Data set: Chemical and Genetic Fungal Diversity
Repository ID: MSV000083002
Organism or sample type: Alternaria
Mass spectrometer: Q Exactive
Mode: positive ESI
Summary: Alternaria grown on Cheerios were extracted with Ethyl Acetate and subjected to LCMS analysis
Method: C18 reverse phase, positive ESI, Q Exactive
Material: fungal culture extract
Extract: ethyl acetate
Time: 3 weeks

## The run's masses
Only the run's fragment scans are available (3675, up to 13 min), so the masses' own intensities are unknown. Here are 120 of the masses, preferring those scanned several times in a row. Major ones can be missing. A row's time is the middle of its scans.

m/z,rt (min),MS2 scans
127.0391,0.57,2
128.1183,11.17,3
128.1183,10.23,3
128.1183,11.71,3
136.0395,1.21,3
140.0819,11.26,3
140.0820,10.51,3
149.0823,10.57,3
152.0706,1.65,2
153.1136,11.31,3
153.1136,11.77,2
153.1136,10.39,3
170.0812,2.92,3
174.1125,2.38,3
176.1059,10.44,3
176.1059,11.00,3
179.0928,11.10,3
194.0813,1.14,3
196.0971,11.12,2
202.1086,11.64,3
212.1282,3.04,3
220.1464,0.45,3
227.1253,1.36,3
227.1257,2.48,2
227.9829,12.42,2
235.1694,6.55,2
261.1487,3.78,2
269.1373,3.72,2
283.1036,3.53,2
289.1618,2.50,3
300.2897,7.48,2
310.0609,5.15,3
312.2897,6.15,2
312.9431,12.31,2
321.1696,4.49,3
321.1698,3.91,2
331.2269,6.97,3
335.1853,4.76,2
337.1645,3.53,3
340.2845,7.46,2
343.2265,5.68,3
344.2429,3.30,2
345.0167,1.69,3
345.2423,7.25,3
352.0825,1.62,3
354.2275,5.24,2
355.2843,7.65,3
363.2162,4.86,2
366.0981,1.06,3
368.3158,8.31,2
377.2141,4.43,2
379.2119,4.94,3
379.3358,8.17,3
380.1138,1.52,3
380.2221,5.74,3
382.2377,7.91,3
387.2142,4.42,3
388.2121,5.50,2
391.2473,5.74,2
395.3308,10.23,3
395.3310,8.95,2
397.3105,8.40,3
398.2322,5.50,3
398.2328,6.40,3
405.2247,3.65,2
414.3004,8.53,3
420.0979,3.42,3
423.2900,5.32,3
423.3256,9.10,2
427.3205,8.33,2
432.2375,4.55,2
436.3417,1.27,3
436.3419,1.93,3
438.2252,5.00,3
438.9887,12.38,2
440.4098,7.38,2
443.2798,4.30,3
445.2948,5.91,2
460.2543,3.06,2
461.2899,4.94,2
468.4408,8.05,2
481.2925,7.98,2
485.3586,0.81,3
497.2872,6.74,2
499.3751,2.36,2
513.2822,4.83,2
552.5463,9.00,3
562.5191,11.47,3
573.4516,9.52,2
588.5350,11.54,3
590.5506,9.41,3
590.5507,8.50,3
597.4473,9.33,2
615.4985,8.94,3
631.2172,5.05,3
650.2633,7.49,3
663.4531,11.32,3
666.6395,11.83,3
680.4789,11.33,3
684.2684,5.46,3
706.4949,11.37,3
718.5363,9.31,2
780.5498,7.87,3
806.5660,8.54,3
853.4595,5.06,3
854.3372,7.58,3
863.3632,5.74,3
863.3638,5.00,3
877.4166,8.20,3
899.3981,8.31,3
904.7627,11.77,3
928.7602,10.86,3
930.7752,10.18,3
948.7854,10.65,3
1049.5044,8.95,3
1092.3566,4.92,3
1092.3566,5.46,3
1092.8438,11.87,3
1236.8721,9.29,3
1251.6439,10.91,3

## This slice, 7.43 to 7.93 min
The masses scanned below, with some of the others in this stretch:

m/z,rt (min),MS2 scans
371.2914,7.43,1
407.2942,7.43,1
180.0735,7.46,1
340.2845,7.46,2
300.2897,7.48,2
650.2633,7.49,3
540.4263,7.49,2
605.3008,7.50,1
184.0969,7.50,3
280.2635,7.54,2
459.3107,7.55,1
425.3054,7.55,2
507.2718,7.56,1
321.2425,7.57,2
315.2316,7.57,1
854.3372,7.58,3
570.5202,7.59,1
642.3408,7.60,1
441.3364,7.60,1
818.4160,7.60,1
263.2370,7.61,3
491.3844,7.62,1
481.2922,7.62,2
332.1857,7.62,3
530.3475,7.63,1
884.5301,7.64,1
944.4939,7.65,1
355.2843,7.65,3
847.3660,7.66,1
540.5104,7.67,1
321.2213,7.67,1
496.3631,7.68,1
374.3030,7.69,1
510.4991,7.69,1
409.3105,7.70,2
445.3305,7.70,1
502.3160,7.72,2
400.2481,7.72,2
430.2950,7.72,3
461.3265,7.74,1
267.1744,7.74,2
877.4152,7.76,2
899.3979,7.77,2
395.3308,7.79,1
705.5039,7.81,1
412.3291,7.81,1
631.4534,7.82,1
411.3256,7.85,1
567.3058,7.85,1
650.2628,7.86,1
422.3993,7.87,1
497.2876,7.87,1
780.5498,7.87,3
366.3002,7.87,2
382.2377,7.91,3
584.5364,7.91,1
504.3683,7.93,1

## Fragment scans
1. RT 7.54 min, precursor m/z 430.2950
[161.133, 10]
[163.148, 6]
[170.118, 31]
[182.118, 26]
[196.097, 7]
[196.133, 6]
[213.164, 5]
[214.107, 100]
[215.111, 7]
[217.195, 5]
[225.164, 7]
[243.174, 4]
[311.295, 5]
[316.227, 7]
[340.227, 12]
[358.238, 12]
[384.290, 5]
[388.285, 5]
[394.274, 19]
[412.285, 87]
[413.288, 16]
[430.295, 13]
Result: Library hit: CCC(C)c1c(O)c(C(=O)C2C3C(C)CC(C)CC3C=CC2C2(C)OC2C)c(O)n1C; C26H39NO4; [M+H]+. Stereochemistry is not determined.
Peak formulas, by exact mass: 430.295 = C26H40NO4+ (precursor) | 412.285 = C26H38NO3+ | 394.274 = C26H36NO2+ | 388.285 = C24H38NO3+ | 384.290 = C25H38NO2+ | 358.238 = C22H32NO3+ (piece *C1C=CC2CC(C)CC(C)C2C1C(=O)c1c(O)c(C(C)CC)n(C)c1O) | 340.227 = C22H30NO2+ | 316.227 = C20H30NO2+ | 243.174 = C17H23O+ | 225.164 = C17H21+ | 217.195 = C16H25+ | 214.107 = C10H16NO4+ | 213.164 = C16H21+ | 196.133 = C11H18NO2+ | 196.097 = C10H14NO3+ (piece *C(=O)c1c(O)c(C(C)CC)n(C)c1O) | 182.118 = C10H16NO2+ | 170.118 = C9H16NO2+ (piece *c1c(O)c(C(C)CC)n(C)c1O) | 163.148 = C12H19+ | 161.133 = C12H17+

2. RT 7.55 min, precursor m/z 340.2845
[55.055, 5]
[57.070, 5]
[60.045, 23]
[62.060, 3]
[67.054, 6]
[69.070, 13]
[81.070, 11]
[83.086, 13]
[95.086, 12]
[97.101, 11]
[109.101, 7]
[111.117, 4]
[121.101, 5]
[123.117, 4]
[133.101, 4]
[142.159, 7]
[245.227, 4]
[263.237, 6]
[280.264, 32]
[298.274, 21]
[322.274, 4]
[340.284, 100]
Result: Likely formula C20H37NO3 ([M+H]+, ion C20H38NO3+). Estimated probability 0.80. Class: Fatty Acyls.
Peak formulas, by exact mass: 340.284 = C20H38NO3+ (precursor) | 322.274 = C20H36NO2+ | 298.274 = C18H36NO2+ | 280.264 = C18H34NO+ | 263.237 = C18H31O+ | 245.227 = C18H29+ | 142.159 = C9H20N+ | 133.101 = C10H13+ | 123.117 = C9H15+ | 111.117 = C8H15+ | 109.101 = C8H13+ | 97.101 = C7H13+ | 95.086 = C7H11+ | 83.086 = C6H11+ | 81.070 = C6H9+ | 69.070 = C5H9+ | 67.054 = C5H7+ | 62.060 = C2H8NO+ | 60.045 = C2H6NO+ | 57.070 = C4H9+ | 55.055 = C4H7+

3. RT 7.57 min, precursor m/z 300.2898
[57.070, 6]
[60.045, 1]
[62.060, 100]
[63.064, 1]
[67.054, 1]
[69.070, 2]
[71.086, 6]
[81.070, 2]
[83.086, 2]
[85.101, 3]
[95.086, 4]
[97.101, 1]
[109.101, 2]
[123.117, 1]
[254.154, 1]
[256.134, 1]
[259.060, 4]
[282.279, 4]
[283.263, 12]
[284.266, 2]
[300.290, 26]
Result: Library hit: Palmitoylethanolamide; C18H37NO2; [M+H]+; CCCCCCCCCCCCCCCC(=O)NCCO. Shorthand NAE 16:0. Branching and double-bond position are not determined by this spectrum. Belongs to Organic acids and derivatives / Carboximidic acids and derivatives.
Peak formulas, by exact mass: 300.290 = C18H38NO2+ (precursor) | 283.263 = C18H35O2+ | 282.279 = C18H36NO+ | 123.117 = C9H15+ | 109.101 = C8H13+ | 97.101 = C7H13+ | 95.086 = C7H11+ | 85.101 = C6H13+ | 83.086 = C6H11+ | 81.070 = C6H9+ | 71.086 = C5H11+ | 69.070 = C5H9+ | 67.054 = C5H7+ | 62.060 = C2H8NO+ | 57.070 = C4H9+

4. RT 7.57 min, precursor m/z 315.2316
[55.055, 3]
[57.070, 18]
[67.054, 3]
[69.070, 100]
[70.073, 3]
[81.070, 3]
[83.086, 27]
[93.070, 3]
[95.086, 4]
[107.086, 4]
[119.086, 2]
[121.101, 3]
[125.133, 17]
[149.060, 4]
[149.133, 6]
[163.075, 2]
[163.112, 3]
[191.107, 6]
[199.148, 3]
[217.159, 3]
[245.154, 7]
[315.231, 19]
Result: Ion formula C21H31O2+; adduct and structure open. Estimated probability 1.00.
Peak formulas, by exact mass: 315.231 = C21H31O2+ (precursor) | 245.154 = C16H21O2+ | 191.107 = C12H15O2+ | 149.133 = C11H17+ | 125.133 = C9H17+ | 95.086 = C7H11+ | 83.086 = C6H11+ | 69.070 = C5H9+ | 57.070 = C4H9+

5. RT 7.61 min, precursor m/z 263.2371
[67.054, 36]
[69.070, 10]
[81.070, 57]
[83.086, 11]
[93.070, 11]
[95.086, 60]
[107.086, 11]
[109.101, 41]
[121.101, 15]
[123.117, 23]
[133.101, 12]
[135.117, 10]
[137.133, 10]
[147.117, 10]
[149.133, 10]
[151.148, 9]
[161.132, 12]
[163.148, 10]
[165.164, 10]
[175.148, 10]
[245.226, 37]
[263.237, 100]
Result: Ion formula C18H31O+; adduct and structure open. Estimated probability 1.00. Class: Fatty Acyls.
Peak formulas, by exact mass: 263.237 = C18H31O+ (precursor) | 245.226 = C18H29+ | 175.148 = C13H19+ | 165.164 = C12H21+ | 163.148 = C12H19+ | 161.132 = C12H17+ | 151.148 = C11H19+ | 149.133 = C11H17+ | 147.117 = C11H15+ | 137.133 = C10H17+ | 135.117 = C10H15+ | 133.101 = C10H13+ | 123.117 = C9H15+ | 109.101 = C8H13+ | 107.086 = C8H11+ | 95.086 = C7H11+ | 93.070 = C7H9+ | 83.086 = C6H11+ | 81.070 = C6H9+ | 69.070 = C5H9+ | 67.054 = C5H7+

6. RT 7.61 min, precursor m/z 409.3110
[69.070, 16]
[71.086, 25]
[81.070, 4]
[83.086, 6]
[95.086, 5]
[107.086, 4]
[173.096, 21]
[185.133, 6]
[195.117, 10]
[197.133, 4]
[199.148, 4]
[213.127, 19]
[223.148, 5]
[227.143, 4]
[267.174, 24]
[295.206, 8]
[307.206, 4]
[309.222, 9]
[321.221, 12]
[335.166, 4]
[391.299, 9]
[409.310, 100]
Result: Ion formula C28H41O2+; adduct and structure open. Estimated probability 0.98.
Peak formulas, by exact mass: 409.310 = C28H41O2+ (precursor) | 391.299 = C28H39O+ | 321.221 = C23H29O+ | 309.222 = C22H29O+ | 307.206 = C22H27O+ | 295.206 = C21H27O+ | 267.174 = C19H23O+ | 227.143 = C16H19O+ | 223.148 = C17H19+ | 213.127 = C15H17O+ | 199.148 = C15H19+ | 197.133 = C15H17+ | 195.117 = C15H15+ | 185.133 = C14H17+ | 173.096 = C12H13O+ | 107.086 = C8H11+ | 95.086 = C7H11+ | 83.086 = C6H11+ | 81.070 = C6H9+ | 71.086 = C5H11+ | 69.070 = C5H9+

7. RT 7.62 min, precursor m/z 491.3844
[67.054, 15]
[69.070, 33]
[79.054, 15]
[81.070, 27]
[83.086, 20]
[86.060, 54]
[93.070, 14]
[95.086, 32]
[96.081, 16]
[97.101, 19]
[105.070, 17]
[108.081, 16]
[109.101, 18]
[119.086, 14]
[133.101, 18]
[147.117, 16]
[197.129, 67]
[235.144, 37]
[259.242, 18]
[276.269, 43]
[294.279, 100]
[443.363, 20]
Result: Ion formula C29H51N2O4+; adduct and structure open. Estimated probability 0.95.
Peak formulas, by exact mass: 443.363 = C28H47N2O2+ | 294.279 = C19H36NO+ | 276.269 = C19H34N+ | 259.242 = C19H31+ | 235.144 = C13H19N2O2+ | 197.129 = C10H17N2O2+ | 147.117 = C11H15+ | 133.101 = C10H13+ | 119.086 = C9H11+ | 109.101 = C8H13+ | 108.081 = C7H10N+ | 105.070 = C8H9+ | 97.101 = C7H13+ | 96.081 = C6H10N+ | 95.086 = C7H11+ | 93.070 = C7H9+ | 86.060 = C4H8NO+ | 83.086 = C6H11+ | 81.070 = C6H9+ | 79.054 = C6H7+ | 69.070 = C5H9+ | 67.054 = C5H7+

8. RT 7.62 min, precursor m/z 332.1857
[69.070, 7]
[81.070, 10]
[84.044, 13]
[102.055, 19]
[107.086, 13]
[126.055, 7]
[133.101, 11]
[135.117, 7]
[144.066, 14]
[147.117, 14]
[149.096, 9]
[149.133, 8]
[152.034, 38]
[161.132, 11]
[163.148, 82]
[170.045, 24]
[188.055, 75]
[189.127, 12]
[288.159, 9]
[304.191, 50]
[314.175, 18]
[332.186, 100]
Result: Ion formula C19H26NO4+; adduct and structure open. Estimated probability 1.00.
Peak formulas, by exact mass: 332.186 = C19H26NO4+ (precursor) | 314.175 = C19H24NO3+ | 304.191 = C18H26NO3+ | 288.159 = C17H22NO3+ | 189.127 = C13H17O+ | 170.045 = C7H8NO4+ | 163.148 = C12H19+ | 161.132 = C12H17+ | 152.034 = C7H6NO3+ | 149.133 = C11H17+ | 149.096 = C10H13O+ | 147.117 = C11H15+ | 144.066 = C6H10NO3+ | 135.117 = C10H15+ | 133.101 = C10H13+ | 126.055 = C6H8NO2+ | 107.086 = C8H11+ | 102.055 = C4H8NO2+ | 84.044 = C4H6NO+ | 81.070 = C6H9+ | 69.070 = C5H9+

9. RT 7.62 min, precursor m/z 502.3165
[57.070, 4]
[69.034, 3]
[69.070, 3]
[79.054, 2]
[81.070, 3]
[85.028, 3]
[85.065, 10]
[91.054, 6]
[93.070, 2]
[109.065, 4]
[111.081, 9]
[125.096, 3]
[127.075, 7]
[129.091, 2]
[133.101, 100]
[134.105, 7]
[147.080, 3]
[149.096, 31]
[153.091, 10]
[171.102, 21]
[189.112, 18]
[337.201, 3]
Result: Level 3: C29H40O6 | [M+NH4]+ | CCCc1ccc(C2OC(C(O)CO)C3OC(c4ccc(CCC)cc4)OC(CCC)C3O2)cc1 or isomer.
Peak formulas, by exact mass: 189.112 = C9H17O4+ | 171.102 = C9H15O3+ | 153.091 = C9H13O2+ | 149.096 = C10H13O+ | 147.080 = C10H11O+ | 133.101 = C10H13+ | 109.065 = C7H9O+ | 91.054 = C7H7+ | 85.065 = C5H9O+ | 79.054 = C6H7+

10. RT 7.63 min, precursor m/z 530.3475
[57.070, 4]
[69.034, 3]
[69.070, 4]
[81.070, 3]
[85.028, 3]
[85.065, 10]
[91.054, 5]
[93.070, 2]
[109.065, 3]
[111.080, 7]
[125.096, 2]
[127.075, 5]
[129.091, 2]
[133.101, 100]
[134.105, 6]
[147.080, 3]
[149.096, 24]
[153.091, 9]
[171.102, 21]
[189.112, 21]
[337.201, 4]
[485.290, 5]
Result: Ion formula C31H48NO6+; adduct and structure open. Estimated probability 0.97.
Peak formulas, by exact mass: 485.290 = C29H41O6+ | 337.201 = C19H29O5+ | 189.112 = C9H17O4+ | 171.102 = C9H15O3+ | 153.091 = C9H13O2+ | 149.096 = C10H13O+ | 133.101 = C10H13+ | 127.075 = C7H11O2+ | 111.080 = C7H11O+ | 91.054 = C7H7+ | 85.065 = C5H9O+ | 57.070 = C4H9+

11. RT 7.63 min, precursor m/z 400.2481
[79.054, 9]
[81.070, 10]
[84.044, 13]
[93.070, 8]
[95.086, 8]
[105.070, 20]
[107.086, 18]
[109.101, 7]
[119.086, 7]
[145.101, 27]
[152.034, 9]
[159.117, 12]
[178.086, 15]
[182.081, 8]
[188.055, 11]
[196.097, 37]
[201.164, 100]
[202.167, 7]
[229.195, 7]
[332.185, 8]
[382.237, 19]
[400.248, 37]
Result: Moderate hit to Altersetin, CC=CC=CC1C=CC2CC(C)CCC2C1(C)C(O)=C1C(=O)C(C(C)O)N=C1O; C24H33NO4 as [M+H]+. The formula is firmer than the structure. Could also be CC=CC=CC1C=CC2CC(C)CCC2C1(C)C(=O)c1c(O)[nH]c(C(C)O)c1O. (Organoheterocyclic compounds / Pyrrolines).
Peak formulas, by exact mass: 400.248 = C24H34NO4+ (precursor) | 382.237 = C24H32NO3+ | 332.185 = C19H26NO4+ | 201.164 = C15H21+ | 196.097 = C10H14NO3+ | 182.081 = C9H12NO3+ | 178.086 = C10H12NO2+ | 159.117 = C12H15+ | 152.034 = C7H6NO3+ | 145.101 = C11H13+ | 119.086 = C9H11+ | 109.101 = C8H13+ | 107.086 = C8H11+ | 105.070 = C8H9+ | 95.086 = C7H11+ | 93.070 = C7H9+ | 84.044 = C4H6NO+ | 81.070 = C6H9+ | 79.054 = C6H7+

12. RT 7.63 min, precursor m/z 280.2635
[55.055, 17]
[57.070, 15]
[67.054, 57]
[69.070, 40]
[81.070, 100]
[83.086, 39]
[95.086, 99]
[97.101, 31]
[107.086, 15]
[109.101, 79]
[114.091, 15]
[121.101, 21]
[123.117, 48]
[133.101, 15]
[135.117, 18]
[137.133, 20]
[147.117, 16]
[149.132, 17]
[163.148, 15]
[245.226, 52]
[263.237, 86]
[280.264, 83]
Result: Ion formula C18H34NO+; adduct and structure open. Estimated probability 1.00. Class: Fatty Acyls.
Peak formulas, by exact mass: 280.264 = C18H34NO+ (precursor) | 263.237 = C18H31O+ | 245.226 = C18H29+ | 163.148 = C12H19+ | 149.132 = C11H17+ | 147.117 = C11H15+ | 137.133 = C10H17+ | 135.117 = C10H15+ | 133.101 = C10H13+ | 123.117 = C9H15+ | 114.091 = C6H12NO+ | 109.101 = C8H13+ | 107.086 = C8H11+ | 97.101 = C7H13+ | 95.086 = C7H11+ | 83.086 = C6H11+ | 81.070 = C6H9+ | 69.070 = C5H9+ | 67.054 = C5H7+ | 57.070 = C4H9+ | 55.055 = C4H7+

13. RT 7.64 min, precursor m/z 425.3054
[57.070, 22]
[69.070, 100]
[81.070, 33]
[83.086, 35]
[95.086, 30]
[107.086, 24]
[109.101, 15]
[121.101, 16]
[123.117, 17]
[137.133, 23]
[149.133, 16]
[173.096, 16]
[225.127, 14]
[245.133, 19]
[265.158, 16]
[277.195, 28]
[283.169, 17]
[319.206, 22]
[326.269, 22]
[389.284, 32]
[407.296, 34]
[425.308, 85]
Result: Ion formula C28H41O3+; adduct and structure open. Estimated probability 1.00.
Peak formulas, by exact mass: 425.308 = C28H41O3+ (precursor) | 407.296 = C28H39O2+ | 389.284 = C28H37O+ | 283.169 = C19H23O2+ | 277.195 = C21H25+ | 265.158 = C19H21O+ | 225.127 = C16H17O+ | 173.096 = C12H13O+ | 149.133 = C11H17+ | 137.133 = C10H17+ | 123.117 = C9H15+ | 109.101 = C8H13+ | 107.086 = C8H11+ | 95.086 = C7H11+ | 83.086 = C6H11+ | 81.070 = C6H9+ | 69.070 = C5H9+ | 57.070 = C4H9+

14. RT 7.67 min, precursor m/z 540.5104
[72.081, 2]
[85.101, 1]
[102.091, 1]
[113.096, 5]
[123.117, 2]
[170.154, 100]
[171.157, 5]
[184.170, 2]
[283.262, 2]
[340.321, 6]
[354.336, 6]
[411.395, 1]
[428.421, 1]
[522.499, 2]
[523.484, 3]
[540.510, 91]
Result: Ion formula probably C32H66N3O3+. Estimated probability 0.61.
Peak formulas, by exact mass: 540.510 = C32H66N3O3+ (precursor) | 354.336 = C22H44NO2+ | 340.321 = C21H42NO2+ | 170.154 = C10H20NO+ | 113.096 = C7H13O+

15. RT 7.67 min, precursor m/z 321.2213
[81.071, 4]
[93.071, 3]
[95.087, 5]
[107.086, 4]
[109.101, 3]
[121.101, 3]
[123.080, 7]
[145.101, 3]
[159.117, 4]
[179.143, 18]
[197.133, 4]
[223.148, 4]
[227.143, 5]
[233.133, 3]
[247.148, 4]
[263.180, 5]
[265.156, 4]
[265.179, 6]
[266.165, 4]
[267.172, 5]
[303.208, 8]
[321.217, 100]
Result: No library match. No confident formula. By mass alone: 159.117 C12H15+, 145.101 C11H13+, 123.080 C8H11O+, 109.101 C8H13+, 107.086 C8H11+.

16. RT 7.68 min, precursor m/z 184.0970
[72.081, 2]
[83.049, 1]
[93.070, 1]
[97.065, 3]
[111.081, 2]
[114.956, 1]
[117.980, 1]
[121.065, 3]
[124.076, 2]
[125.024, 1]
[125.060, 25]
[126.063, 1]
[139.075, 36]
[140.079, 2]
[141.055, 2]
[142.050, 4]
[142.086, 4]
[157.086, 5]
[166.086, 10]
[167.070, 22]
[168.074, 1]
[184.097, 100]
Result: Likely formula C9H13NO3 ([M+H]+, ion C9H14NO3+). Estimated probability 0.93.
Peak formulas, by exact mass: 184.097 = C9H14NO3+ (precursor) | 167.070 = C9H11O3+ | 166.086 = C9H12NO2+ | 157.086 = C8H13O3+ | 142.086 = C7H12NO2+ | 142.050 = C6H8NO3+ | 141.055 = C7H9O3+ | 139.075 = C8H11O2+ | 125.060 = C7H9O2+ | 124.076 = C7H10NO+ | 121.065 = C8H9O+ | 111.081 = C7H11O+ | 97.065 = C6H9O+ | 93.070 = C7H9+ | 72.081 = C4H10N+
Ranked candidates for C9H13NO3 [M+H]+: 3-Aipta, CC(=O)C1=C(O)C(C(C)C)NC1=O (0.15) | none of these (0.85)

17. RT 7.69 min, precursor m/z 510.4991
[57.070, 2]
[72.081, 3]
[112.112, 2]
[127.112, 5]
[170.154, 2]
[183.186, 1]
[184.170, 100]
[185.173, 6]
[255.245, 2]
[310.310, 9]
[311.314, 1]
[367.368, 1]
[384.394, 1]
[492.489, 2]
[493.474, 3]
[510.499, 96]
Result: Likely formula C31H63N3O2 ([M+H]+, ion C31H64N3O2+). Estimated probability 0.98. Class: Fatty Acyls.
Peak formulas, by exact mass: 510.499 = C31H64N3O2+ (precursor) | 310.310 = C20H40NO+ | 184.170 = C11H22NO+ | 127.112 = C8H15O+
Ranked candidates for C31H63N3O2 [M+H]+: CCCCCCCCCCCCCCCC(=O)NCCCCNCCCNC(=O)CCCCCCC (in silico) (0.20) | none of these (0.80)

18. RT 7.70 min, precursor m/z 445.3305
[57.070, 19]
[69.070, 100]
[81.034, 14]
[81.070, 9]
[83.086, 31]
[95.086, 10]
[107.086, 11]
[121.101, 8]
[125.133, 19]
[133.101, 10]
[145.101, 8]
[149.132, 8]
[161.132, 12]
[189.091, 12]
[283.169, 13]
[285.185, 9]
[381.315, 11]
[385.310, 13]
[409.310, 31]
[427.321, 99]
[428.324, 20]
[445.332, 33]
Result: Ion formula C28H45O4+; adduct and structure open. Estimated probability 1.00.
Peak formulas, by exact mass: 445.332 = C28H45O4+ (precursor) | 427.321 = C28H43O3+ | 409.310 = C28H41O2+ | 385.310 = C26H41O2+ | 381.315 = C27H41O+ | 285.185 = C19H25O2+ | 189.091 = C12H13O2+ | 161.132 = C12H17+ | 149.132 = C11H17+ | 145.101 = C11H13+ | 133.101 = C10H13+ | 125.133 = C9H17+ | 107.086 = C8H11+ | 95.086 = C7H11+ | 83.086 = C6H11+ | 81.070 = C6H9+ | 81.034 = C5H5O+ | 69.070 = C5H9+ | 57.070 = C4H9+

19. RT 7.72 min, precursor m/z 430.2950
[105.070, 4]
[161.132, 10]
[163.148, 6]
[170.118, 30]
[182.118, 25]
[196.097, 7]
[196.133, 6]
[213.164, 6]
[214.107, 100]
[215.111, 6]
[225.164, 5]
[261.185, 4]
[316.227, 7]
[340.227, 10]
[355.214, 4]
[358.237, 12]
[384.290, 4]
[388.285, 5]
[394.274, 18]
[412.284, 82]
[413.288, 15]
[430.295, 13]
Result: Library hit: CCC(C)c1c(O)c(C(=O)C2C3C(C)CC(C)CC3C=CC2C2(C)OC2C)c(O)n1C; C26H39NO4; [M+H]+.
Peak formulas, by exact mass: 430.295 = C26H40NO4+ (precursor) | 412.284 = C26H38NO3+ | 394.274 = C26H36NO2+ | 388.285 = C24H38NO3+ | 384.290 = C25H38NO2+ | 358.237 = C22H32NO3+ (piece *C1C=CC2CC(C)CC(C)C2C1C(=O)c1c(O)c(C(C)CC)n(C)c1O) | 340.227 = C22H30NO2+ | 316.227 = C20H30NO2+ | 261.185 = C17H25O2+ (piece *C(=O)C1C2C(C)CC(C)CC2C=CC1C1(C)OC1C) | 225.164 = C17H21+ | 214.107 = C10H16NO4+ | 213.164 = C16H21+ | 196.133 = C11H18NO2+ | 196.097 = C10H14NO3+ (piece *C(=O)c1c(O)c(C(C)CC)n(C)c1O) | 182.118 = C10H16NO2+ | 170.118 = C9H16NO2+ (piece *c1c(O)c(C(C)CC)n(C)c1O) | 163.148 = C12H19+ | 161.132 = C12H17+ | 105.070 = C8H9+

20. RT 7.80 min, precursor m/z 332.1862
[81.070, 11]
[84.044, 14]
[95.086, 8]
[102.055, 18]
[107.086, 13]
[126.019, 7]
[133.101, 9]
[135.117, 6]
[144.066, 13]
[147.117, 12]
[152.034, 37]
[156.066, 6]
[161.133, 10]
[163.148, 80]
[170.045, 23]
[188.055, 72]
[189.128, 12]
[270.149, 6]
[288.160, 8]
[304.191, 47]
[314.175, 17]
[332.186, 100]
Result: Ion formula C19H26NO4+; adduct and structure open. Estimated probability 1.00.
Peak formulas, by exact mass: 332.186 = C19H26NO4+ (precursor) | 314.175 = C19H24NO3+ | 304.191 = C18H26NO3+ | 288.160 = C17H22NO3+ | 270.149 = C17H20NO2+ | 189.128 = C13H17O+ | 170.045 = C7H8NO4+ | 163.148 = C12H19+ | 161.133 = C12H17+ | 156.066 = C7H10NO3+ | 152.034 = C7H6NO3+ | 147.117 = C11H15+ | 144.066 = C6H10NO3+ | 135.117 = C10H15+ | 133.101 = C10H13+ | 126.019 = C5H4NO3+ | 107.086 = C8H11+ | 102.055 = C4H8NO2+ | 95.086 = C7H11+ | 84.044 = C4H6NO+ | 81.070 = C6H9+

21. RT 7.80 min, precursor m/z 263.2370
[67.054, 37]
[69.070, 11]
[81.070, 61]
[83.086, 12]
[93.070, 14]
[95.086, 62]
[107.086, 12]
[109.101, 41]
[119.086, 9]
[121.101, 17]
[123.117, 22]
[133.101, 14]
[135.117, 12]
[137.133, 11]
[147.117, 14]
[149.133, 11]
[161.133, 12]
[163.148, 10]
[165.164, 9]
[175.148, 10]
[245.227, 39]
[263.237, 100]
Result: Ion formula C18H31O+; adduct and structure open. Estimated probability 1.00. Class: Fatty Acyls. Possibly formed in the source.
Peak formulas, by exact mass: 263.237 = C18H31O+ (precursor) | 245.227 = C18H29+ | 175.148 = C13H19+ | 165.164 = C12H21+ | 163.148 = C12H19+ | 161.133 = C12H17+ | 149.133 = C11H17+ | 147.117 = C11H15+ | 137.133 = C10H17+ | 135.117 = C10H15+ | 133.101 = C10H13+ | 123.117 = C9H15+ | 119.086 = C9H11+ | 109.101 = C8H13+ | 107.086 = C8H11+ | 95.086 = C7H11+ | 93.070 = C7H9+ | 83.086 = C6H11+ | 81.070 = C6H9+ | 69.070 = C5H9+ | 67.054 = C5H7+

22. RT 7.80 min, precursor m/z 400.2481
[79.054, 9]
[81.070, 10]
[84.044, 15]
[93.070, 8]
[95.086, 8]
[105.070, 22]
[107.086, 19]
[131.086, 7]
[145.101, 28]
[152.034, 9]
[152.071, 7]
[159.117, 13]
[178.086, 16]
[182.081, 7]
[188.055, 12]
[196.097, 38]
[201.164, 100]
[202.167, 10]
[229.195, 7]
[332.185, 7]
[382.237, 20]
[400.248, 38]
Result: C24H33NO4, [M+H]+: Altersetin or an isomer (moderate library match). CC=CC=CC1C=CC2CC(C)CCC2C1(C)C(O)=C1C(=O)C(C(C)O)N=C1O The spectrum does not separate it from CC=CC=CC1C=CC2CC(C)CCC2C1(C)C(=O)c1c(O)[nH]c(C(C)O)c1O.
Peak formulas, by exact mass: 400.248 = C24H34NO4+ (precursor) | 382.237 = C24H32NO3+ | 332.185 = C19H26NO4+ | 201.164 = C15H21+ | 196.097 = C10H14NO3+ | 182.081 = C9H12NO3+ | 178.086 = C10H12NO2+ | 159.117 = C12H15+ | 152.071 = C8H10NO2+ | 152.034 = C7H6NO3+ | 145.101 = C11H13+ | 131.086 = C10H11+ | 107.086 = C8H11+ | 105.070 = C8H9+ | 95.086 = C7H11+ | 93.070 = C7H9+ | 84.044 = C4H6NO+ | 81.070 = C6H9+ | 79.054 = C6H7+

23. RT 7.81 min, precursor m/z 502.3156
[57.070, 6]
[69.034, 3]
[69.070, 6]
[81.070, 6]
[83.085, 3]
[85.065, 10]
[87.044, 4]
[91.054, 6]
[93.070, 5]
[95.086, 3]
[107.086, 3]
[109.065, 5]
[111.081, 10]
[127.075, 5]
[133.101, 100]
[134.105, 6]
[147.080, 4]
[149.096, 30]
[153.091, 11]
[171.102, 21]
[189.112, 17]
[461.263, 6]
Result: C29H40O6, [M+NH4]+: CCCc1ccc(C2OC(C(O)CO)C3OC(c4ccc(CCC)cc4)OC(CCC)C3O2)cc1 or an isomer (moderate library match).
Peak formulas, by exact mass: 189.112 = C9H17O4+ | 171.102 = C9H15O3+ | 153.091 = C9H13O2+ | 149.096 = C10H13O+ | 147.080 = C10H11O+ | 133.101 = C10H13+ | 109.065 = C7H9O+ | 91.054 = C7H7+ | 85.065 = C5H9O+

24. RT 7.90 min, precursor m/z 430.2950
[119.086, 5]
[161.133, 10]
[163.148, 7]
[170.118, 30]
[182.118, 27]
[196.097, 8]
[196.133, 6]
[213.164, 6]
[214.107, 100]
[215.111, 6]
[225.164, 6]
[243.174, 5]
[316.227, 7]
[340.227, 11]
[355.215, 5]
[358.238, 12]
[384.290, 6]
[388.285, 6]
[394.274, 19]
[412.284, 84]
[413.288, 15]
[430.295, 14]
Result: C26H39NO4, [M+H]+, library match (level 2). SMILES c1(C(=O)C2C3C(C)CC(C)CC3C=CC2C2(C)OC2C)c(O)c(C(C)CC)n(C)c1O Isomers are not excluded.
Peak formulas, by exact mass: 430.295 = C26H40NO4+ (precursor) | 412.284 = C26H38NO3+ | 394.274 = C26H36NO2+ | 388.285 = C24H38NO3+ | 384.290 = C25H38NO2+ | 358.238 = C22H32NO3+ (piece *C1C=CC2CC(C)CC(C)C2C1C(=O)c1c(O)c(C(C)CC)n(C)c1O) | 340.227 = C22H30NO2+ | 316.227 = C20H30NO2+ | 243.174 = C17H23O+ | 225.164 = C17H21+ | 214.107 = C10H16NO4+ | 213.164 = C16H21+ | 196.133 = C11H18NO2+ | 196.097 = C10H14NO3+ (piece *C(=O)c1c(O)c(C(C)CC)n(C)c1O) | 182.118 = C10H16NO2+ | 170.118 = C9H16NO2+ (piece *c1c(O)c(C(C)CC)n(C)c1O) | 163.148 = C12H19+ | 161.133 = C12H17+ | 119.086 = C9H11+

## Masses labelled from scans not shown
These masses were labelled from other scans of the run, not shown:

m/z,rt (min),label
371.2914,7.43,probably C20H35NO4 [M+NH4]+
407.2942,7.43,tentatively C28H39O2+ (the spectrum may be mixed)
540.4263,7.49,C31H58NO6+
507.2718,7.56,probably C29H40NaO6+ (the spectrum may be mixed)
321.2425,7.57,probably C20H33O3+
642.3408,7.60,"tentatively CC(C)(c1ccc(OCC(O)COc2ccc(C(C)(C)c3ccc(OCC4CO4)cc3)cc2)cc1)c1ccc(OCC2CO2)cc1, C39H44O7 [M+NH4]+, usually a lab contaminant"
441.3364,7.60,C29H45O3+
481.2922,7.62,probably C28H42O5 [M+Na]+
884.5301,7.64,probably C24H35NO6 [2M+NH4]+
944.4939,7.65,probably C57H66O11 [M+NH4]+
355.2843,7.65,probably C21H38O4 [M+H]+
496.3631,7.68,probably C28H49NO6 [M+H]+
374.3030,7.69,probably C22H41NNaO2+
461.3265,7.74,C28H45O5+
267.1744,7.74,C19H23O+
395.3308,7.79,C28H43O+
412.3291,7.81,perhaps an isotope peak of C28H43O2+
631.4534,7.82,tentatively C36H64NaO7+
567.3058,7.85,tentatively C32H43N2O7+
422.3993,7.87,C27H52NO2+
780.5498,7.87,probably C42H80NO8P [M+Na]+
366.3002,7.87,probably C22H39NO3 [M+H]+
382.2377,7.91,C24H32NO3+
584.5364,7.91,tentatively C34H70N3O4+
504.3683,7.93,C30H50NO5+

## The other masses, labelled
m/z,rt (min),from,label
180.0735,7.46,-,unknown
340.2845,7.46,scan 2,probably C20H37NO3 [M+H]+
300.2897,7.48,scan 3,"putatively Palmitoylethanolamide or an isomer, C18H37NO2 [M+H]+"
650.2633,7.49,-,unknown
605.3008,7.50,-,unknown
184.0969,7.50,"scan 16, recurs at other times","probably C9H13NO3 [M+H]+ (perhaps background, or a peak's tail)"
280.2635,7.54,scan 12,C18H34NO+
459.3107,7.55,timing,probably [M+H]+ of the molecule that gives 481.2922 (C28H42O5)
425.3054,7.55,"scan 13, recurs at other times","C28H41O3+ (perhaps background, or a peak's tail)"
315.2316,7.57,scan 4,C21H31O2+
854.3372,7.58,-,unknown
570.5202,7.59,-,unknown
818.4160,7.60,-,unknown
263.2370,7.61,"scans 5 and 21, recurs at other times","C18H31O+ (perhaps background, or a peak's tail)"
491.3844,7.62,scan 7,C29H51N2O4+
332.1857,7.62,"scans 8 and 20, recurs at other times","C19H26NO4+ (perhaps background, or a peak's tail)"
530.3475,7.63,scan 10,C31H48NO6+
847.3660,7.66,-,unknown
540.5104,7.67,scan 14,tentatively C32H66N3O3+
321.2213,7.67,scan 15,unknown
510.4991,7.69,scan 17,probably C31H63N3O2 [M+H]+
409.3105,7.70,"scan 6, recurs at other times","C28H41O2+ (perhaps background, or a peak's tail)"
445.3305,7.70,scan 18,C28H45O4+
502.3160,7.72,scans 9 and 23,"tentatively CCCc1ccc(C2OC(C(O)CO)C3OC(c4ccc(CCC)cc4)OC(CCC)C3O2)cc1 or an isomer, C29H40O6 [M+NH4]+"
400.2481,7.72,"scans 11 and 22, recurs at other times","tentatively Altersetin or an isomer, C24H33NO4 [M+H]+ (perhaps background, or a peak's tail)"
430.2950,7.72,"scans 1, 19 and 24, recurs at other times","putatively CCC(C)c1c(O)c(C(=O)C2C3C(C)CC(C)CC3C=CC2C2(C)OC2C)c(O)n1C, C26H39NO4 [M+H]+ (perhaps background, or a peak's tail)"
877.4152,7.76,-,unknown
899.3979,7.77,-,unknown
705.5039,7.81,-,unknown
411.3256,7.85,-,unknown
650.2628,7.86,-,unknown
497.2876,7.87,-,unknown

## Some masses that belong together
- At 7.62 min, 2 masses probably come from one molecule, C28H42O5: 481.2922 [M+Na]+ and 459.3107 [M+H]+.